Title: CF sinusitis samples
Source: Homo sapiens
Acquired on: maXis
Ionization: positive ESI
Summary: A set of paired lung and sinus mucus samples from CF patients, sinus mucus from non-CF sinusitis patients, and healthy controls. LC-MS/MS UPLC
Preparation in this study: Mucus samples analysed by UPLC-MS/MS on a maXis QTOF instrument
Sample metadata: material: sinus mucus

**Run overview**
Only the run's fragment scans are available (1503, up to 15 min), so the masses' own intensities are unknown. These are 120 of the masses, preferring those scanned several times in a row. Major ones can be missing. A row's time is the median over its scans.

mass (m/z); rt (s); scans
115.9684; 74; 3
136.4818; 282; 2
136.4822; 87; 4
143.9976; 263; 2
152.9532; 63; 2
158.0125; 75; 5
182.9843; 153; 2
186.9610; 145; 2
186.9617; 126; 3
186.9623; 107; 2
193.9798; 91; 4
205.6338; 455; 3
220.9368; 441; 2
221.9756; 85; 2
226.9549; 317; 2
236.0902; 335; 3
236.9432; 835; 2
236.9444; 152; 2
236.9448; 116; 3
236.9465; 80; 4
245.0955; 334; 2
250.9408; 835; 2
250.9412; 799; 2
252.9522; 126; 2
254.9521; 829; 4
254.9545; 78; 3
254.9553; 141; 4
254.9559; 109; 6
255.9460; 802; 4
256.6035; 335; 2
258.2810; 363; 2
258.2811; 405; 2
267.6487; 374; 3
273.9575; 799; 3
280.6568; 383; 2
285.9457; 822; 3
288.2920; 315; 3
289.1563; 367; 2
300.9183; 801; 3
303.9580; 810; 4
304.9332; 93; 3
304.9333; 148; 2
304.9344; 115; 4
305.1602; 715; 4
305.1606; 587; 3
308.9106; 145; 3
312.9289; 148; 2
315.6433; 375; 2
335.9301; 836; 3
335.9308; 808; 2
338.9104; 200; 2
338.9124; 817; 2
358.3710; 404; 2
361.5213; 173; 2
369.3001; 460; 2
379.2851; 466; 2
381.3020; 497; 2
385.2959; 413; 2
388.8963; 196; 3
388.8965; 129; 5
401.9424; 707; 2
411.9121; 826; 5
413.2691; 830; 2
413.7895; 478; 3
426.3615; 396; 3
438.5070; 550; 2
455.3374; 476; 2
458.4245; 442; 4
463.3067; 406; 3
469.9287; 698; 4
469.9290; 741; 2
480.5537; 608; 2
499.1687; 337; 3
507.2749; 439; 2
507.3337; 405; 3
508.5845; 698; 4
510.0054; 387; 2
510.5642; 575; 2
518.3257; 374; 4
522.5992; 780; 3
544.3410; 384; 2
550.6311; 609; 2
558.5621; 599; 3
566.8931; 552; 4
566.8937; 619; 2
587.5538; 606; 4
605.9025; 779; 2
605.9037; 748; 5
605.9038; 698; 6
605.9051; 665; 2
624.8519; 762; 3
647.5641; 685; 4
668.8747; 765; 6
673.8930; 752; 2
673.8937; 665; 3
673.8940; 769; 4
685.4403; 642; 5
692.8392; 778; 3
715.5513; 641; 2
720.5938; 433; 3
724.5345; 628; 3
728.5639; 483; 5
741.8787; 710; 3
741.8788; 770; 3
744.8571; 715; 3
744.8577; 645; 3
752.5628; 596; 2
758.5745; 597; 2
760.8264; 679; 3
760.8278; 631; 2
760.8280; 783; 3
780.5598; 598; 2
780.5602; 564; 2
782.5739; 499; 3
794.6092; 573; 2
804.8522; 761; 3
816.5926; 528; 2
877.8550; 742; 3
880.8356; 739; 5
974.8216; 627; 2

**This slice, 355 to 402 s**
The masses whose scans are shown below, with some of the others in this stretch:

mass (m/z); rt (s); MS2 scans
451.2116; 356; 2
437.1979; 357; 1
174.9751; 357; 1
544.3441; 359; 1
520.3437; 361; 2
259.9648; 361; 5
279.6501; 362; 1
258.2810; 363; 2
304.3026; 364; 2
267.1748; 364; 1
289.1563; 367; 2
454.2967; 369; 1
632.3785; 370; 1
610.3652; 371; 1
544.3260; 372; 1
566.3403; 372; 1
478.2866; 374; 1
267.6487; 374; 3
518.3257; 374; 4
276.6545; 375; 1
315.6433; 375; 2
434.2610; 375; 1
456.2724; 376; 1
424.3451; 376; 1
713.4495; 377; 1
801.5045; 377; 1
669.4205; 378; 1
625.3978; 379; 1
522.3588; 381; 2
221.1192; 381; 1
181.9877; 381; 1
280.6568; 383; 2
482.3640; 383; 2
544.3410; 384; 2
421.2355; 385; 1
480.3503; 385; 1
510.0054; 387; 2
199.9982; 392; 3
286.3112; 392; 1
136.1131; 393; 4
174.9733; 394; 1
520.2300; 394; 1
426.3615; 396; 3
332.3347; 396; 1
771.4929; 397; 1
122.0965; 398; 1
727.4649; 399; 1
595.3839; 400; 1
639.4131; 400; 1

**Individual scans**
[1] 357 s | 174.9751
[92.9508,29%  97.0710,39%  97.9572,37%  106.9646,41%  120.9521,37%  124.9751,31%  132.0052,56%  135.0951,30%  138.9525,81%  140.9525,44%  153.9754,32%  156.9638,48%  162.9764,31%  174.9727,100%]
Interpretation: Likely inorganic or metal-containing ion. Confidence 0.65.

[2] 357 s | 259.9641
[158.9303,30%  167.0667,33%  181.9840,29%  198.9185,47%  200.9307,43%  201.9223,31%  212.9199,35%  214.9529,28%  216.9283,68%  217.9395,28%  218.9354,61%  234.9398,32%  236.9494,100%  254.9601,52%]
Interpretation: Likely inorganic or metal-containing ion. Confidence 0.65.

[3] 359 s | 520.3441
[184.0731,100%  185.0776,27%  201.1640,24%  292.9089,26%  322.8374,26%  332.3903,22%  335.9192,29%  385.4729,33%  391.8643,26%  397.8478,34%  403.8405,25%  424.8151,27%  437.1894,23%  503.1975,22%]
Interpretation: lysophosphatidylcholine; LPC 18:2; C26H50NO7P; [M+H]+. The chain is known only by its carbons and double bonds.
Peak assignments: 201.1640 C15H21+

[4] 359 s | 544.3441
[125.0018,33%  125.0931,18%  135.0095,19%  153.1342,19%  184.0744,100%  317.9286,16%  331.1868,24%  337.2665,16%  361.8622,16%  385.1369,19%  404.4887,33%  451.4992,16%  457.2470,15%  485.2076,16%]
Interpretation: Composition C28H51NO7P+; not identified further. Much of the strong signal is not assigned to this ion.

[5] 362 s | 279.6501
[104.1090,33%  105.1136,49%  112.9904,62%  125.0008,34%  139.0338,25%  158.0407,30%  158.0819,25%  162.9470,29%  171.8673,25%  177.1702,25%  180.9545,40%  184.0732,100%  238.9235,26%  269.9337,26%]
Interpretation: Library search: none. No confident formula.

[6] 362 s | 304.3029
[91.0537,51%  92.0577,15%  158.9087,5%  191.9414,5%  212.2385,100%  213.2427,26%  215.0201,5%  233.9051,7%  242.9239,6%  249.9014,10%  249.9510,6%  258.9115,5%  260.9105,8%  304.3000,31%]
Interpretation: [M]+ of C21H38N; a weak lead is Benzododecinium, CCCCCCCCCCCC[N+](C)(C)Cc1ccccc1 or something close to it. This scan alone may not settle the call. Confidence 0.58.
Peak assignments: 304.3000 precursor; 212.2385 C14H30N+ (C7H8 lost); 91.0537 C7H7+

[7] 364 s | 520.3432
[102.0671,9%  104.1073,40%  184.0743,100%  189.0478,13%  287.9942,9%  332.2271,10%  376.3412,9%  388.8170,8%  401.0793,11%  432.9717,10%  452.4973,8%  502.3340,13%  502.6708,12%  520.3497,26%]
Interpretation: Probably LPC 18:2, C26H50NO7P, as [M+H]+. Confidence 0.73.
Peak assignments: 502.3340 C26H49NO6P+ (H2O lost); 184.0743 C5H15NO4P+; 104.1073 C5H14NO+

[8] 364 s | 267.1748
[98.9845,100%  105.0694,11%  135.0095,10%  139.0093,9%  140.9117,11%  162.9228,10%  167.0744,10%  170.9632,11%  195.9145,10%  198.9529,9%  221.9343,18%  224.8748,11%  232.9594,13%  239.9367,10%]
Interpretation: Tentative composition C12H28O4P+. Confidence 0.66.
Peak assignments: 98.9845 H4O4P+ (C12H24 lost)

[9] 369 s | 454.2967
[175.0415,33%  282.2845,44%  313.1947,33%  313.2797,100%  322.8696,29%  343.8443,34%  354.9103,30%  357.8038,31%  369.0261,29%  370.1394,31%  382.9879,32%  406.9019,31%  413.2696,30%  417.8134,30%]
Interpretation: Tentative composition C21H45NO7P+. Much of the strong signal is not assigned to this ion.

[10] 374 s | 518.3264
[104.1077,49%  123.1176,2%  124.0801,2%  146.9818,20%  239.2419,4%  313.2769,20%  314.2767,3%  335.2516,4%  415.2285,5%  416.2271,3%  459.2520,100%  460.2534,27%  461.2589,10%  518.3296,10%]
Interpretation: Lipid LPC 16:0 (C24H50NO7P, [M+Na]+); chains and positions are not fixed. Confidence 0.94.
Peak assignments: 518.3296 precursor; 459.2520 C21H41NaO7P+ (C3H9N lost); 313.2769 C19H37O3+; 146.9818 C2H5NaO4P+; 104.1077 C5H14NO+

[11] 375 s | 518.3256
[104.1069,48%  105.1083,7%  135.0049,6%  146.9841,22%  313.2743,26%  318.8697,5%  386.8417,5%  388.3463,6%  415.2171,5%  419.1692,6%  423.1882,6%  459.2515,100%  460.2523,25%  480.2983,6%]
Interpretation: A weak lead: LPC 16:0, C24H50NO7P, [M+Na]+. Confidence 0.55.
Peak assignments: 459.2515 C21H41NaO7P+ (C3H9N lost); 388.3463 C22H46NO4+ (C2H4NaO3P lost); 313.2743 C19H37O3+; 146.9841 C4H4O4P+; 104.1069 C5H14NO+

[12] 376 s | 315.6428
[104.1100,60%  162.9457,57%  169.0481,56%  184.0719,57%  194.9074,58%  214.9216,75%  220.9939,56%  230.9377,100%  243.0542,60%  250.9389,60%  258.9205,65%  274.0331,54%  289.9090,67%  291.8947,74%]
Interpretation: Likely inorganic or metal-containing ion. Confidence 0.65.

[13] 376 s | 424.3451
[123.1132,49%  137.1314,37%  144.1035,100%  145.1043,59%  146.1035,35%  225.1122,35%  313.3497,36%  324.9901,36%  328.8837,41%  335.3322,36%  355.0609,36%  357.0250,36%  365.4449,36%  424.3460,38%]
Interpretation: Tentative composition C25H46NO4+. Much of the strong signal is not assigned to this ion.

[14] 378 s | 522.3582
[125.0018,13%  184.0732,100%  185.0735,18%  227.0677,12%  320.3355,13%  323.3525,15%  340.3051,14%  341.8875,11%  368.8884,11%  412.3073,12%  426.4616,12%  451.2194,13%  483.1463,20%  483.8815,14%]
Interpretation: Tentative composition C26H53NO7P+.

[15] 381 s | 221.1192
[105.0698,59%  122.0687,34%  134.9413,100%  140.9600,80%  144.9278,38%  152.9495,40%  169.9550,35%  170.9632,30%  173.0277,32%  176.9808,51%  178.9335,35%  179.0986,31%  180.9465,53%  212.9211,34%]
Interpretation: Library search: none. No confident formula.

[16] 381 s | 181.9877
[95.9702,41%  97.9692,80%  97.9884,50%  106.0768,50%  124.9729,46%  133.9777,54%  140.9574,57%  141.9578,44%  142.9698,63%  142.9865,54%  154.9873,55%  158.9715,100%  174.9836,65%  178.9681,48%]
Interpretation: Likely inorganic or metal-containing ion. Confidence 0.65.

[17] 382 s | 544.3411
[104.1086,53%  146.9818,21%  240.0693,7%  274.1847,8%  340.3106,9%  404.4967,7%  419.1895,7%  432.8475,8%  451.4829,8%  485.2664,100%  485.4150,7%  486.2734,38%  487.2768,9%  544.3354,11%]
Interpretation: Likely formula C26H52NO7P ([M+Na]+, ion C26H52NNaO7P+). Confidence 0.80.
Peak assignments: 544.3354 precursor; 485.2664 C23H43NaO7P+ (C3H9N lost); 146.9818 C2H5NaO4P+

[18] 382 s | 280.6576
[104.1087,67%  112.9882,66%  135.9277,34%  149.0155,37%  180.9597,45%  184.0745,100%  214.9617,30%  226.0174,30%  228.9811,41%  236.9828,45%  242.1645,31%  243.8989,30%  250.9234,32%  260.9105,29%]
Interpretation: Likely inorganic or metal-containing ion. This scan alone may not settle the call. Confidence 0.78.

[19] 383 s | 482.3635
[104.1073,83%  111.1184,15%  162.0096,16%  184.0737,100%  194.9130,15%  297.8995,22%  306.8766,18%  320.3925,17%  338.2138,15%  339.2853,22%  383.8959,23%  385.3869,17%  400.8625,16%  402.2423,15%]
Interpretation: Tentative composition C24H53NO6P+. Another ion of the same compound would help confirm this.

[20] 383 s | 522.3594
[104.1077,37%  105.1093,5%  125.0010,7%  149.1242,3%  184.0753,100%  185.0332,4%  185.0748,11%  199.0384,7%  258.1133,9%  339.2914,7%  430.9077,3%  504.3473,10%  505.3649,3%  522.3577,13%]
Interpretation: Appears at about the same time as scan 17, and the two masses fit one molecule, C26H52NO7P, as [M+Na]+ there and [M+H]+ here. Lipid: LPC 18:1 (C26H52NO7P, [M+H]+).
Peak assignments: 522.3577 precursor; 504.3473 C26H51NO6P+ (H2O lost); 339.2914 C21H39O3+ (C5H14NO4P lost); 199.0384 C5H12O6P+; 184.0753 C5H15NO4P+; 125.0010 C2H6O4P+; 104.1077 C5H14NO+

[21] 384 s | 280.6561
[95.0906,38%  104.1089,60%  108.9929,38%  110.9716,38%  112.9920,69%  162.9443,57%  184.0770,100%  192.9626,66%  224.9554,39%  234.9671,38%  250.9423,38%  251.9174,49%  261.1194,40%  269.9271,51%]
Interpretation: Likely inorganic or metal-containing ion. This scan alone may not settle the call. Confidence 0.70.

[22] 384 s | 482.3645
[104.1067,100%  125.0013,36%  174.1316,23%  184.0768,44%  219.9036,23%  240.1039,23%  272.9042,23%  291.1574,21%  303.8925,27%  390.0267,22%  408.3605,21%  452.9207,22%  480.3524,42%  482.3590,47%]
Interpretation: Tentative composition C24H53NO6P+. Another ion of the same compound would help confirm this. Much of the strong signal is not assigned to this ion.

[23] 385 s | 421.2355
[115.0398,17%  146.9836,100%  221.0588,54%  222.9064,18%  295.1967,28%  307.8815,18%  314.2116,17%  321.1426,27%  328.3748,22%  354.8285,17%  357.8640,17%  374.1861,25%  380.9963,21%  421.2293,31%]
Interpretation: Tentative composition C18H39NaO7P+. Much of the strong signal is not assigned to this ion.

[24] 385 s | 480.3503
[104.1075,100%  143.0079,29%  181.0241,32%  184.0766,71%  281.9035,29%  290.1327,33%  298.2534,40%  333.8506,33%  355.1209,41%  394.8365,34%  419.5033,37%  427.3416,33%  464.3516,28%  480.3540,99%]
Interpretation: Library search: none. No confident formula.

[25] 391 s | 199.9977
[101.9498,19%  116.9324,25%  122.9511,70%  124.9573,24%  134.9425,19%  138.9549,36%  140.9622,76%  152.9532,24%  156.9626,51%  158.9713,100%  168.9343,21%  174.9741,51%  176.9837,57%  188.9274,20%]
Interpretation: Likely inorganic or metal-containing ion. This scan alone may not settle the call. Confidence 0.78.

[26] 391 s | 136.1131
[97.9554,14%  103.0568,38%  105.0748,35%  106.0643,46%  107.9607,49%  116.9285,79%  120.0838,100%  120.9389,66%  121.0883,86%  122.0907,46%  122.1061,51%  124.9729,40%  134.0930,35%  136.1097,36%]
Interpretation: Tentative composition C9H14N+. Much of the strong signal is not assigned to this ion.

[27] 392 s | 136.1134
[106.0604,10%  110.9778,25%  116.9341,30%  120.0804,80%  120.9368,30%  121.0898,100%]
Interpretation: Composition C9H14N+; not identified further. Confidence 0.99.
Peak assignments: 121.0898 C8H11N+•; 120.0804 C8H10N+ (CH4 lost)

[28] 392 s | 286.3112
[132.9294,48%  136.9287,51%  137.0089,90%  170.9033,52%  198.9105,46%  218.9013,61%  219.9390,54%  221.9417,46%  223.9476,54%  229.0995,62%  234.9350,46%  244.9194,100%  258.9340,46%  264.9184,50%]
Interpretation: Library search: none. No confident formula.

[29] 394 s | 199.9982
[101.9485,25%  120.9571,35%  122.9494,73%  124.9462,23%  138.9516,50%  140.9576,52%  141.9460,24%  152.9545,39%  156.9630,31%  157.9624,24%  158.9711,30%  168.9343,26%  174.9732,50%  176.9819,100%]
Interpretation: Likely inorganic or metal-containing ion. Confidence 0.80.

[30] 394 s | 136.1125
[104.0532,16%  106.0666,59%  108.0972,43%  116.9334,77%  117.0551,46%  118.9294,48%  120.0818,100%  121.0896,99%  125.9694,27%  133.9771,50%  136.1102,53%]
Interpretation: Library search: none. No confident formula.

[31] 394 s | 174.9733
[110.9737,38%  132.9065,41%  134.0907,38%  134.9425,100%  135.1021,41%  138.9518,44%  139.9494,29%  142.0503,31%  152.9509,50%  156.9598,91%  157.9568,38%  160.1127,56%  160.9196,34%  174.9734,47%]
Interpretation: Likely inorganic or metal-containing ion. Confidence 0.65.

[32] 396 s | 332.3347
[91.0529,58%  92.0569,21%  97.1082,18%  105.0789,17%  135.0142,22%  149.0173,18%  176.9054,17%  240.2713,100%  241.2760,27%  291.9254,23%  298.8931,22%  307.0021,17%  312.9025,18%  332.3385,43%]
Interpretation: Tentative composition C23H42N+. Much of the strong signal is not assigned to this ion.

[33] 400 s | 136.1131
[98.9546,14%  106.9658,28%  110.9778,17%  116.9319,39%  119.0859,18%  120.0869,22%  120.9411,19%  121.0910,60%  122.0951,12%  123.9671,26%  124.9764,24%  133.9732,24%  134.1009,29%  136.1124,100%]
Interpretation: Tentative composition C9H14N+. Much of the strong signal is not assigned to this ion.

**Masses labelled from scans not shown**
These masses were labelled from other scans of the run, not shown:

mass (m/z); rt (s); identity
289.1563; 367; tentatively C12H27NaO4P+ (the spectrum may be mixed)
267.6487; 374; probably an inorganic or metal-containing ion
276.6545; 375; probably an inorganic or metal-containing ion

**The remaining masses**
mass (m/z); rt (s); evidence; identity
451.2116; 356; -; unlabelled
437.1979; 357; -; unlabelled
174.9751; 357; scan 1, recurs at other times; probably an inorganic or metal-containing ion (perhaps background, or a peak's tail)
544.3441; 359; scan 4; probably C28H51NO7P+ (the spectrum may be mixed)
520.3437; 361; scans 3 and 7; LPC 18:2, C26H50NO7P [M+H]+
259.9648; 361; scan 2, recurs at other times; probably an inorganic or metal-containing ion (perhaps background, or a peak's tail)
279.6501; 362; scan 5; unlabelled
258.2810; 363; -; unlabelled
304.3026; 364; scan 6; tentatively Benzododecinium or an isomer, C21H38N [M]+, usually a lab contaminant
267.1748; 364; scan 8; tentatively C12H28O4P+
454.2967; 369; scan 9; tentatively C21H45NO7P+ (the spectrum may be mixed)
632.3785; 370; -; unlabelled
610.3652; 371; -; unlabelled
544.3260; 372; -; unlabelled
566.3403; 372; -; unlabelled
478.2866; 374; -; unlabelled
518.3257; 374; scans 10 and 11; LPC 16:0, C24H50NO7P [M+Na]+
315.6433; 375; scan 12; probably an inorganic or metal-containing ion
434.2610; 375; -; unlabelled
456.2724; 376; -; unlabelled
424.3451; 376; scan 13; tentatively C25H46NO4+ (the spectrum may be mixed)
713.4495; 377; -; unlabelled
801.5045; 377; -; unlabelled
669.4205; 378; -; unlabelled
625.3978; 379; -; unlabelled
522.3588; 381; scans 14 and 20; LPC 18:1, C26H52NO7P [M+H]+
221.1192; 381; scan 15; unlabelled
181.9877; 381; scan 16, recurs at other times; probably an inorganic or metal-containing ion (perhaps background, or a peak's tail)
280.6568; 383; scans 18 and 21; probably an inorganic or metal-containing ion
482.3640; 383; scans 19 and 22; tentatively C24H53NO6P+
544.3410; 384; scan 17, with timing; probably [M+Na]+ of the molecule that gives 522.3588 (LPC 18:1)
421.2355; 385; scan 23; tentatively C18H39NaO7P+ (the spectrum may be mixed)
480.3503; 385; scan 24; unlabelled
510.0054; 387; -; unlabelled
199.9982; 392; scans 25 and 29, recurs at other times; probably an inorganic or metal-containing ion (perhaps background, or a peak's tail)
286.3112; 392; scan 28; unlabelled
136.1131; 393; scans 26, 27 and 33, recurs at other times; tentatively C9H14N+ (the spectrum may be mixed) (perhaps background, or a peak's tail)
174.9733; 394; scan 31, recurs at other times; probably an inorganic or metal-containing ion (perhaps background, or a peak's tail)
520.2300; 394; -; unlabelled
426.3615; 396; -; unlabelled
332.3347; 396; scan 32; tentatively C23H42N+ (the spectrum may be mixed)
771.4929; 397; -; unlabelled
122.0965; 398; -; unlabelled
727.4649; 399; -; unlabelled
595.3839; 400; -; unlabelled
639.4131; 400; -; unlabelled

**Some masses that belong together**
- At 381 s, 2 masses probably come from one molecule, LPC 18:1 (C26H52NO7P): 522.3588 [M+H]+ and 544.3410 [M+Na]+.